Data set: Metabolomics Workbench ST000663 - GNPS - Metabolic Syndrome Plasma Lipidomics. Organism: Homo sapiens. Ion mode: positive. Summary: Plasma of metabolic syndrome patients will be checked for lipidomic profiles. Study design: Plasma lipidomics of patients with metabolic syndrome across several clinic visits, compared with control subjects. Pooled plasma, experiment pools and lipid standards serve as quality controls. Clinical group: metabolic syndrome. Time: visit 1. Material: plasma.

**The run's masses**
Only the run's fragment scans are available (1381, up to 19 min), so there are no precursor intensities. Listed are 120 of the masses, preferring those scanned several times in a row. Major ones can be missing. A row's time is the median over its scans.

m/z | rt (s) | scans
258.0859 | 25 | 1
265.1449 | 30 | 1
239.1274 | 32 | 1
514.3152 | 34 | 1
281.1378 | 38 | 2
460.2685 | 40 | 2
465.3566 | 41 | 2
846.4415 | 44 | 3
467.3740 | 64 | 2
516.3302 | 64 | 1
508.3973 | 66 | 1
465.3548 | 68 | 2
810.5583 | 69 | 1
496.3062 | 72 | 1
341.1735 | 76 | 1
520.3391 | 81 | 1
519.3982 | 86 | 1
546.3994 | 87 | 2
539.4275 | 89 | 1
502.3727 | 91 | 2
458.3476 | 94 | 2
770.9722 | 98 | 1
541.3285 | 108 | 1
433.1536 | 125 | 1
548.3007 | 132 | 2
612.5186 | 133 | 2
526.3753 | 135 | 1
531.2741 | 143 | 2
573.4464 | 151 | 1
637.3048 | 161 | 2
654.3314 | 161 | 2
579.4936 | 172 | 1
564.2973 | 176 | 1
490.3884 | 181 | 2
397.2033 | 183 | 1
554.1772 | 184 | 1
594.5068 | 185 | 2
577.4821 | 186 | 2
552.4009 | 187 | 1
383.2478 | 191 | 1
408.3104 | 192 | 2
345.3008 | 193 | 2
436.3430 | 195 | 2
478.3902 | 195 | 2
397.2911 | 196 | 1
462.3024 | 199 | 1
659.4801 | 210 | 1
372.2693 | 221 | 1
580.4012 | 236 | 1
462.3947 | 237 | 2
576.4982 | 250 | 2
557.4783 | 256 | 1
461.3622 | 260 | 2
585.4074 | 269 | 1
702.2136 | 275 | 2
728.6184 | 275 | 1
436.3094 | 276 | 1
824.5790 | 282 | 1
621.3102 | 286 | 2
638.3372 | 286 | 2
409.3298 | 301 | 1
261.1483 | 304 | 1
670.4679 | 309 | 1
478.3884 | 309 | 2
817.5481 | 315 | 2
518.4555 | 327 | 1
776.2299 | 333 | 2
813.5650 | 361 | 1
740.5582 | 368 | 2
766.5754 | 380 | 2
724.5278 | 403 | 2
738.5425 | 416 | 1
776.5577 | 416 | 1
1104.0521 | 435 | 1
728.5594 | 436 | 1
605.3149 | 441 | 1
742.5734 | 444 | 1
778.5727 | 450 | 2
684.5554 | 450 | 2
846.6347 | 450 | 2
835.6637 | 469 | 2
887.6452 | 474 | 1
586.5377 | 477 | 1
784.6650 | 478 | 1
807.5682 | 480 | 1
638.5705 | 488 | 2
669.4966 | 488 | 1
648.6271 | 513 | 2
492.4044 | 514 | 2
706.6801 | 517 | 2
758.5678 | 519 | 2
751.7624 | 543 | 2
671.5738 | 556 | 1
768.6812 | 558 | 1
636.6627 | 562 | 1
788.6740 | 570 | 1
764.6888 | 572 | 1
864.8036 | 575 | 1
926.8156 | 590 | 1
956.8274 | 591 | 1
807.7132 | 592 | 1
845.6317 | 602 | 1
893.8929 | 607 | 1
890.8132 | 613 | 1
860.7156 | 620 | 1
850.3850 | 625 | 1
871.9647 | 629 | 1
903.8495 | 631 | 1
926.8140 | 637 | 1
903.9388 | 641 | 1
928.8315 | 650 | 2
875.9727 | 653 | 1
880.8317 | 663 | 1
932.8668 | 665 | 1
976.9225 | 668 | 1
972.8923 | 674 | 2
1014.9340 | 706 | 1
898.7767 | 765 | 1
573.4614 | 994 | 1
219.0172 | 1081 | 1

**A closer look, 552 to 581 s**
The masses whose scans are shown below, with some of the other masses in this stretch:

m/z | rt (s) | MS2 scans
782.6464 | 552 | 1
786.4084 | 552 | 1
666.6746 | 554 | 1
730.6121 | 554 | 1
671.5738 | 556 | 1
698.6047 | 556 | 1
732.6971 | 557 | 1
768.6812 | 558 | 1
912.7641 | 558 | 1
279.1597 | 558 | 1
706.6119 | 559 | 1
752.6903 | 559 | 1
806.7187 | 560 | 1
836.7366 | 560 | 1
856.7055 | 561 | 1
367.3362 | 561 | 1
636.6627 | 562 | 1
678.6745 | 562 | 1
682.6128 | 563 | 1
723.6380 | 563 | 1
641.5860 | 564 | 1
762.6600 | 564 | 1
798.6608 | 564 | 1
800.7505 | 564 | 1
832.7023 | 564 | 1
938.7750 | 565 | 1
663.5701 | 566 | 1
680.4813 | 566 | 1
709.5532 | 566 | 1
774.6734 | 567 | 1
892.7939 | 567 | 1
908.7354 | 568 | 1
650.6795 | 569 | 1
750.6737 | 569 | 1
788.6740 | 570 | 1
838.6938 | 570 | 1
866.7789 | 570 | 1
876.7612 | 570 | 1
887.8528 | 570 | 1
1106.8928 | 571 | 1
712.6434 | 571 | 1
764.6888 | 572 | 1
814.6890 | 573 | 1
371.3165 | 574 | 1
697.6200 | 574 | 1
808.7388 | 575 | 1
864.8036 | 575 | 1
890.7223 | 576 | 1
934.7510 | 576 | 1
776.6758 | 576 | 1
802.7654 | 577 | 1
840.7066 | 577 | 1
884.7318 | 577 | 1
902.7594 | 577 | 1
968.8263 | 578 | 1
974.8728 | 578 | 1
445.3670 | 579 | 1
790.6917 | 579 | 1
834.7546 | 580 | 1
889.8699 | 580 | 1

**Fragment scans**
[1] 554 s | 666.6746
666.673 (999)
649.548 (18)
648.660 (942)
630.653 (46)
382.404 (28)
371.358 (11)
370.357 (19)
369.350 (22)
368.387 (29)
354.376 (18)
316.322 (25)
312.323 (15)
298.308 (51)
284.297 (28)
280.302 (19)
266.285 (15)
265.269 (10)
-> The ion is C43H88NO3+. This scan alone may not settle the call.

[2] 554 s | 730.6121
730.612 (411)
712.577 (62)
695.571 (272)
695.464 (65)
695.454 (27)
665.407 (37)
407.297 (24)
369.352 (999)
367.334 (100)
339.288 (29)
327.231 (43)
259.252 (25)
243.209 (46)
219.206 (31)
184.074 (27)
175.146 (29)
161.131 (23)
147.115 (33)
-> Peaks explained: 695.571 C49H75O2+, 369.352 C27H45+. Likely the lipid CE 22:6;O (C49H76O3, [M+NH4]+).

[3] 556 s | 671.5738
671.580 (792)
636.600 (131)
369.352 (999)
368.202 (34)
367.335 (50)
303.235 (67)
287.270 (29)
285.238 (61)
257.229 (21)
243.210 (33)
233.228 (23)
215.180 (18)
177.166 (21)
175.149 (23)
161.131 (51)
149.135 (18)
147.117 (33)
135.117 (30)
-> Assigned ions: 369.352 C27H45+, 367.335 C27H43+. Likely the lipid CE 20:5 (C47H74O2, [M+H]+).

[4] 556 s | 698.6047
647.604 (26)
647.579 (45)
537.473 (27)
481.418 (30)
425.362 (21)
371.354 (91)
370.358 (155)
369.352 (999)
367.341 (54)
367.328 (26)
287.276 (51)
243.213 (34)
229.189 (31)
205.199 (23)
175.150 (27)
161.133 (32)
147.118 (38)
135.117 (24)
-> Likely formula C45H76O4 ([M+NH4]+, ion C45H80NO4+). Likely class: Steroids and steroid derivatives.

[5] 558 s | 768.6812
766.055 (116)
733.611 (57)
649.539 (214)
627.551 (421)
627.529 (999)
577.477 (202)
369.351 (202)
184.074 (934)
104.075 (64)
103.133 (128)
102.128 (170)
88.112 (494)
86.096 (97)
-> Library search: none. No formula scored well. Low-mass fragments fit 102.128 C6H16N+, 88.112 C5H14N+, 86.096 C5H12N+.

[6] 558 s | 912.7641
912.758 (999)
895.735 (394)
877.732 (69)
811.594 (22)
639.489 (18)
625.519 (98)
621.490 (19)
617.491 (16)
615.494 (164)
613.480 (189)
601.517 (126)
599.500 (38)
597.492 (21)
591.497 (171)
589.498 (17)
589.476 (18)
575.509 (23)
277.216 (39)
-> Fragments: 895.735 C57H99O7+, 613.480 C39H65O5+, 591.497 C37H67O5+. Tentative composition C57H102NO7+.

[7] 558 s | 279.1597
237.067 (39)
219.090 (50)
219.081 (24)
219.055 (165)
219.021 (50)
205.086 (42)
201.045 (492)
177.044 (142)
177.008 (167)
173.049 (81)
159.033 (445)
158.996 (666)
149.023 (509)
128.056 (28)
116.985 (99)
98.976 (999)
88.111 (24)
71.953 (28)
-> Reads as calcium adduct ion (CaC10H27N2O4+).

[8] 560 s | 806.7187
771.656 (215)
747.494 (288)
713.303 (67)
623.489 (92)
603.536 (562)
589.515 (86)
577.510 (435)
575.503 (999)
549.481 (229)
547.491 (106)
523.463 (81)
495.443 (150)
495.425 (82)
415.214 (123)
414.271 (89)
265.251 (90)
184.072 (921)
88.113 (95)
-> Assigned ions: 603.536 C39H71O4+, 575.503 C37H67O4+, 495.443 C31H59O4+. Formula only (level 4): ion C50H96NO6+; adduct uncertain.

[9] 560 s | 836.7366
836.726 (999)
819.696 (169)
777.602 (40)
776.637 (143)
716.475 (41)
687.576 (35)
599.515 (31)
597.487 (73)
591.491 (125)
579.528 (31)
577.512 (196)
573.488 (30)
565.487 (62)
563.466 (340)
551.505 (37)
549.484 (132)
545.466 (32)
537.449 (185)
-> Tentative composition C51H98NO7+.

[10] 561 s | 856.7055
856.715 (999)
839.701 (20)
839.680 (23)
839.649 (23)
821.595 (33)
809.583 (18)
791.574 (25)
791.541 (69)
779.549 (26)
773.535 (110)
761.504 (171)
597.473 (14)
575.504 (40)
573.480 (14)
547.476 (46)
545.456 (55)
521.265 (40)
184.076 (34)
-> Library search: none. No formula scored well. Losses from the precursor: NH3 to 839.680.

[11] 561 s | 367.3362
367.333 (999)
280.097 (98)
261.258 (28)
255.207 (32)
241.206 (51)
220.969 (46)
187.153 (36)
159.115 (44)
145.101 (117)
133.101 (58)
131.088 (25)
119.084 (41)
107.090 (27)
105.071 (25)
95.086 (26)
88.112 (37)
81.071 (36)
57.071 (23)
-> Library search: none. No formula scored well. Low-mass fragments fit 145.101 C11H13+, 133.101 C10H13+, 95.086 C7H11+, 88.112 C5H14N+.

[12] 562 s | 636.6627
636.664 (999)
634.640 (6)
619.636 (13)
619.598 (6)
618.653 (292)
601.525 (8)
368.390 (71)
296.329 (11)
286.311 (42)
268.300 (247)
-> Assigned ions: 618.653 C42H84NO+, 268.300 C18H38N+. Tentatively N-[(2S,3R)-3-hydroxyoctadecan-2-yl]tetracosanamide, CCCCCCCCCCCCCCCCCCCCCCCC(=O)NC(C)C(O)CCCCCCCCCCCCCCC or a related isomer (C42H85NO2, [M+H]+).

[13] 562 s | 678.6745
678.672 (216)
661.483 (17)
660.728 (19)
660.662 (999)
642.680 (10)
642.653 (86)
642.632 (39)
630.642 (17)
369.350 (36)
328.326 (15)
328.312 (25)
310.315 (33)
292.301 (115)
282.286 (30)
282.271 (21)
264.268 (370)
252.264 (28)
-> Tentatively the lipid Cer 44:1;O2 (C44H87NO3, [M+H]+).

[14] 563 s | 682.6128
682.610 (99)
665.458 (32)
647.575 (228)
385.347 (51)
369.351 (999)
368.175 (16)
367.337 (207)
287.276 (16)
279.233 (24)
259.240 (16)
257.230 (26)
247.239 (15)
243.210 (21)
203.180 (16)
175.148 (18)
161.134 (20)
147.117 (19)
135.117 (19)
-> Peaks explained: 647.575 C45H75O2+, 385.347 C27H45O+, 369.351 C27H45+, 367.337 C27H43+. Lipid CE 18:2;O (C45H76O3, [M+NH4]+); chains and positions are not fixed.

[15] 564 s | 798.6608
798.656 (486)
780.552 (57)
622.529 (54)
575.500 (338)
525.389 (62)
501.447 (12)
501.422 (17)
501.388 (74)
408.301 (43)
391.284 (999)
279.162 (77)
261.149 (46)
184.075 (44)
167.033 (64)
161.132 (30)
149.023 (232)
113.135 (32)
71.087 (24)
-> Tentative composition C50H88NO6+.

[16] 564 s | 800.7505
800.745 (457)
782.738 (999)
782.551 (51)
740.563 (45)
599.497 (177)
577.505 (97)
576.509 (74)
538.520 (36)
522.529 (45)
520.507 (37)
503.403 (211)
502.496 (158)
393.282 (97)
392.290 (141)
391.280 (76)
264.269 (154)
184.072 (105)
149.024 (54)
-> Assigned ions: 782.738 C52H96NO3+, 502.496 C34H64NO+. Likely formula C52H97NO4 ([M+H]+, ion C52H98NO4+).
Candidates for C52H97NO4 [M+H]+, with the chance of each:
  0.18 CCCCCC=CCC=CCCCCCCCC(=O)OCC(NC(=O)CCCCCCCCCCCCCCC)C(O)C=CCCCCCCCCCCCCC (in silico)
  0.82 none of these

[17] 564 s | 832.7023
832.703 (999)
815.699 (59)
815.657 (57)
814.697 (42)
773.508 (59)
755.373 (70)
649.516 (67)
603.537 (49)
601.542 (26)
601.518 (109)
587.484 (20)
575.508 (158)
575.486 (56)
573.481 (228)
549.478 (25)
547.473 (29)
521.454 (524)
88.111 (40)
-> Fragment formulas: 814.697 C51H92NO6+, 603.537 C39H71O4+, 601.518 C39H69O4+, 521.454 C33H61O4+. Tentative composition C51H94NO7+.

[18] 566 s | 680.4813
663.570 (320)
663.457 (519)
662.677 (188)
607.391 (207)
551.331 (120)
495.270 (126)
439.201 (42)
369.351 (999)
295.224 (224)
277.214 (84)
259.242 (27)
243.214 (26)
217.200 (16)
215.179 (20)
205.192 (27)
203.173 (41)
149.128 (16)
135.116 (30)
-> Peaks explained: 663.457 C42H64O4P+, 607.391 C38H56O4P+, 369.351 C27H45+. Tentatively Tris(2,4-di-tert-butylphenyl)phosphate, CC(C)(C)c1ccc(OP(=O)(Oc2ccc(C(C)(C)C)cc2C(C)(C)C)Oc2ccc(C(C)(C)C)cc2C(C)(C)C)c(C(C)(C)C)c1 (C42H63O4P, [M+NH4]+).
Candidates for C42H63O4P [M+NH4]+, with the chance of each:
  0.61 Tris(2,4-di-tert-butylphenyl)phosphate, CC(C)(C)c1ccc(OP(=O)(Oc2ccc(C(C)(C)C)cc2C(C)(C)C)Oc2ccc(C(C)(C)C)cc2C(C)(C)C)c(C(C)(C)C)c1
  0.04 tris(3,5-ditert-butylphenyl) phosphate, CC(C)(C)c1cc(OP(=O)(Oc2cc(C(C)(C)C)cc(C(C)(C)C)c2)Oc2cc(C(C)(C)C)cc(C(C)(C)C)c2)cc(C(C)(C)C)c1
  0.35 none of these

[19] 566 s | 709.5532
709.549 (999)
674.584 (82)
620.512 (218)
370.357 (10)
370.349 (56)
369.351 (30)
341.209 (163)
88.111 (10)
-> Comes out with scan 14, and the two masses fit one molecule, C45H76O3, as [M+NH4]+ there and [M+2Na-H]+ here. Without that clue: Likely the lipid CE 20:5;O (C47H74O3, [M+Na]+). Another ion of the same compound would help confirm this.

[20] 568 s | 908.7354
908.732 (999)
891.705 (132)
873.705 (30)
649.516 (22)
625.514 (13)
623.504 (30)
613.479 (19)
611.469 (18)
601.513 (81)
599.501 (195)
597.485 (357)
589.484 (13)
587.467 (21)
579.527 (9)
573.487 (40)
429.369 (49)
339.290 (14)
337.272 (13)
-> Peaks explained: 891.705 C57H95O7+, 649.516 C43H69O4+, 623.504 C41H67O4+, 599.501 C39H67O4+, 597.485 C39H65O4+, 573.487 C37H65O4+. Likely formula C57H94O7 ([M+NH4]+, ion C57H98NO7+). Likely class: Glycerolipids.

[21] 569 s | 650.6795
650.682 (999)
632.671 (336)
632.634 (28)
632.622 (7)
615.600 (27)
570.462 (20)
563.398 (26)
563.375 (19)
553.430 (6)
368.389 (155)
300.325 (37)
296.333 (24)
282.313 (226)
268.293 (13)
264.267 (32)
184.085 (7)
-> Tentative composition C43H88NO2+. This scan alone may not settle the call.

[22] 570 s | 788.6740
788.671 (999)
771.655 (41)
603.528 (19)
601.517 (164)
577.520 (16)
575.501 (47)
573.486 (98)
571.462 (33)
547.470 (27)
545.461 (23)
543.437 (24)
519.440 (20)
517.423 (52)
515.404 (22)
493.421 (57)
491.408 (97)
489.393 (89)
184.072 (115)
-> Assigned product ions: 601.517 C39H69O4+, 573.486 C37H65O4+. Formula only (level 4): ion C49H90NO6+; adduct uncertain.

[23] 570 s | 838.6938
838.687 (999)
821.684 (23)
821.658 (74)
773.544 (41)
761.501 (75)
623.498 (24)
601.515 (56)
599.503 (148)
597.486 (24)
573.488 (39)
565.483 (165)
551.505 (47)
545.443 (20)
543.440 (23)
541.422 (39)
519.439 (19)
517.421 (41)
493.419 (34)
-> Assigned ions: 601.515 C39H69O4+, 599.503 C39H67O4+, 573.488 C37H65O4+, 565.483 C35H65O5+, 551.505 C35H67O4+, 541.422 C35H57O4+. The ion is C53H92NO6+. Likely class: Glycerolipids.

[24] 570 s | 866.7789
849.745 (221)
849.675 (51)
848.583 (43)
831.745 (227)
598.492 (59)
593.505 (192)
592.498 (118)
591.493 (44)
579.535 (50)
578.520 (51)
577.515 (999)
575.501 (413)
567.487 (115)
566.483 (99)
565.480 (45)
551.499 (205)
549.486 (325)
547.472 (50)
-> Peaks explained: 831.745 C53H99O6+, 579.535 C37H71O4+, 577.515 C37H69O4+, 549.486 C35H65O4+. Likely formula C53H100O7 ([M+NH4]+, ion C53H104NO7+).

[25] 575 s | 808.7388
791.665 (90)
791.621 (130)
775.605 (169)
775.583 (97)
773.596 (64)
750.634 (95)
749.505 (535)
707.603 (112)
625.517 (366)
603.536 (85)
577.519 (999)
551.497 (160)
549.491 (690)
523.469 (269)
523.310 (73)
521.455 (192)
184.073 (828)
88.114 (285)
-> Fragments: 577.519 C37H69O4+, 549.491 C35H65O4+. The ion is best explained as C50H98NO6+.

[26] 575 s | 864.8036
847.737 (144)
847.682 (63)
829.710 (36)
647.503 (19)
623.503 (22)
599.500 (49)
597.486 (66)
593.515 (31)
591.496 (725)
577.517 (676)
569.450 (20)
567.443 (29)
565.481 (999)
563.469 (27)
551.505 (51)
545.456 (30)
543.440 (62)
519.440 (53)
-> Fragments: 577.517 C37H69O4+, 565.481 C35H65O5+, 551.505 C35H67O4+. Likely formula C54H102O6 ([M+NH4]+, ion C54H106NO6+).

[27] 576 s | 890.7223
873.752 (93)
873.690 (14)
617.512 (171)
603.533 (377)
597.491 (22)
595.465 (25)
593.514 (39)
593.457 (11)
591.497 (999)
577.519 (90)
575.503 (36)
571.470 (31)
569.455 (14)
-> Peaks explained: 617.512 C39H69O5+, 603.533 C39H71O4+, 591.497 C37H67O5+. Tentative composition C57H96NO6+.

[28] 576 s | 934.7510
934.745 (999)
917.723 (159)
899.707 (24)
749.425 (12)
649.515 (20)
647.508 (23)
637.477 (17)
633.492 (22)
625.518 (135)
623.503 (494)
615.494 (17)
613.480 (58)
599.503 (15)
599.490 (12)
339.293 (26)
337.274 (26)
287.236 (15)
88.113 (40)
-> Fragments: 917.723 C59H97O7+, 625.518 C41H69O4+, 623.503 C41H67O4+. Likely formula C59H96O7 ([M+NH4]+, ion C59H100NO7+). Likely class: Glycerolipids.

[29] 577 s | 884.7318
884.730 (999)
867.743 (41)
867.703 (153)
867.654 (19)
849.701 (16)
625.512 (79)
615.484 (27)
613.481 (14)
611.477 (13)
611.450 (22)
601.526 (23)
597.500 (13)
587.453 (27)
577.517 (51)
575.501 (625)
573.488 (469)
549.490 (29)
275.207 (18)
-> Assigned product ions: 867.703 C55H95O7+, 577.517 C37H69O4+, 575.501 C37H67O4+, 573.488 C37H65O4+. Tentative composition C55H98NO7+.

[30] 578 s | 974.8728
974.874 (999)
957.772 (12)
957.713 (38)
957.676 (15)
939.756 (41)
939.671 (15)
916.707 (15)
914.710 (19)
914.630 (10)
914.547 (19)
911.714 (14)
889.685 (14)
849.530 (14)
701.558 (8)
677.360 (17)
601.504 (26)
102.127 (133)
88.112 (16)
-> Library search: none. No formula scored well. Low-mass fragments fit 102.127 C6H16N+, 88.112 C5H14N+.

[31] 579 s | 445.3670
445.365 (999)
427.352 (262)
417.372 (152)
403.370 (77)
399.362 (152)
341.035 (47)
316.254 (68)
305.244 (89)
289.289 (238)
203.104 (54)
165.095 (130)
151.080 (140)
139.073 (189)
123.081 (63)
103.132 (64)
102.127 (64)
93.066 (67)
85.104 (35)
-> Assigned product ions: 417.372 C28H49O2+, 399.362 C28H47O+, 289.289 C21H37+, 123.081 C8H11O+. Tentative composition C29H49O3+.

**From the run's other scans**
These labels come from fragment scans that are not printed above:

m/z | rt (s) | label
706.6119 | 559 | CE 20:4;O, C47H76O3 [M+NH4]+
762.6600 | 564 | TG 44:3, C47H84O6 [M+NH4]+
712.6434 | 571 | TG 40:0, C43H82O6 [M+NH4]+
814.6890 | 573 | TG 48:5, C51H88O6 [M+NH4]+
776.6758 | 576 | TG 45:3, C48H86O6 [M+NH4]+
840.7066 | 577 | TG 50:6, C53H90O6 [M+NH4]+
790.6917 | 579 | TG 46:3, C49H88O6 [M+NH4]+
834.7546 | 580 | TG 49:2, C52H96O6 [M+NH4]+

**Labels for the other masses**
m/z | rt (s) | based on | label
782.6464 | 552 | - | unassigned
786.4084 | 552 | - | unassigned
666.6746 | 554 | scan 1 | probably C43H88NO3+
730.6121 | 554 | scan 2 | likely CE 22:6;O, C49H76O3 [M+NH4]+
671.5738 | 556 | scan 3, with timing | likely CE 20:5, C47H74O2 [M+H]+, though it may just be [M+H-H2O]+ of the molecule that gives 706.6119 (CE 20:4;O)
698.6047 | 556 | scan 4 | probably C45H76O4 [M+NH4]+
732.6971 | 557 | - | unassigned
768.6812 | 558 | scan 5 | unassigned
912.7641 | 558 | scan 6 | tentatively C57H102NO7+
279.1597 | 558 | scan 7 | probably a calcium adduct ion
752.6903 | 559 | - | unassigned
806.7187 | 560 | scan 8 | C50H96NO6+
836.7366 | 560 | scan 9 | tentatively C51H98NO7+
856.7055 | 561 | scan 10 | unassigned
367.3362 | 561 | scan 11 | unassigned
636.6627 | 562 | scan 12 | tentatively N-[(2S,3R)-3-hydroxyoctadecan-2-yl]tetracosanamide or an isomer, C42H85NO2 [M+H]+
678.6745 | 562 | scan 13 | tentatively Cer 44:1;O2, C44H87NO3 [M+H]+
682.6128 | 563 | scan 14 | CE 18:2;O, C45H76O3 [M+NH4]+
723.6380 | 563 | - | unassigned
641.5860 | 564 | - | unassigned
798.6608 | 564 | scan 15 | tentatively C50H88NO6+
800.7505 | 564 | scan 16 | probably C52H97NO4 [M+H]+
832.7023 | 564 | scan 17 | tentatively C51H94NO7+
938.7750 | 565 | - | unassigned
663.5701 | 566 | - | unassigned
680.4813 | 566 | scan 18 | tentatively Tris(2,4-di-tert-butylphenyl)phosphate, C42H63O4P [M+NH4]+, usually a lab contaminant
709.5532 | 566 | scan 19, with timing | likely CE 20:5;O, C47H74O3 [M+Na]+, though it may just be [M+2Na-H]+ of the molecule that gives 682.6128 (CE 18:2;O)
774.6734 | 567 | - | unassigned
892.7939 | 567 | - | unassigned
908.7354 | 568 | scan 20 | probably C57H94O7 [M+NH4]+
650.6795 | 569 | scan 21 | tentatively C43H88NO2+
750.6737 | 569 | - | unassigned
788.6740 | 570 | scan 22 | C49H90NO6+
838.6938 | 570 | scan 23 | C53H92NO6+
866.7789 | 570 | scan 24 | probably C53H100O7 [M+NH4]+
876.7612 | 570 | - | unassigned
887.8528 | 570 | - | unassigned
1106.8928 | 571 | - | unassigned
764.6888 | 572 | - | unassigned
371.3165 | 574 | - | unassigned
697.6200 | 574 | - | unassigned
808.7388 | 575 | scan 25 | C50H98NO6+
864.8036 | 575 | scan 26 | probably C54H102O6 [M+NH4]+
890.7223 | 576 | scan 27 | tentatively C57H96NO6+
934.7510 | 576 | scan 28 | probably C59H96O7 [M+NH4]+
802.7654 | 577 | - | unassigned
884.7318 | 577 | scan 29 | tentatively C55H98NO7+
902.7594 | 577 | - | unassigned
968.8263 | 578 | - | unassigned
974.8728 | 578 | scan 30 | unassigned
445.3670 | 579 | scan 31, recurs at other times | tentatively C29H49O3+ (perhaps background, or a peak's tail)
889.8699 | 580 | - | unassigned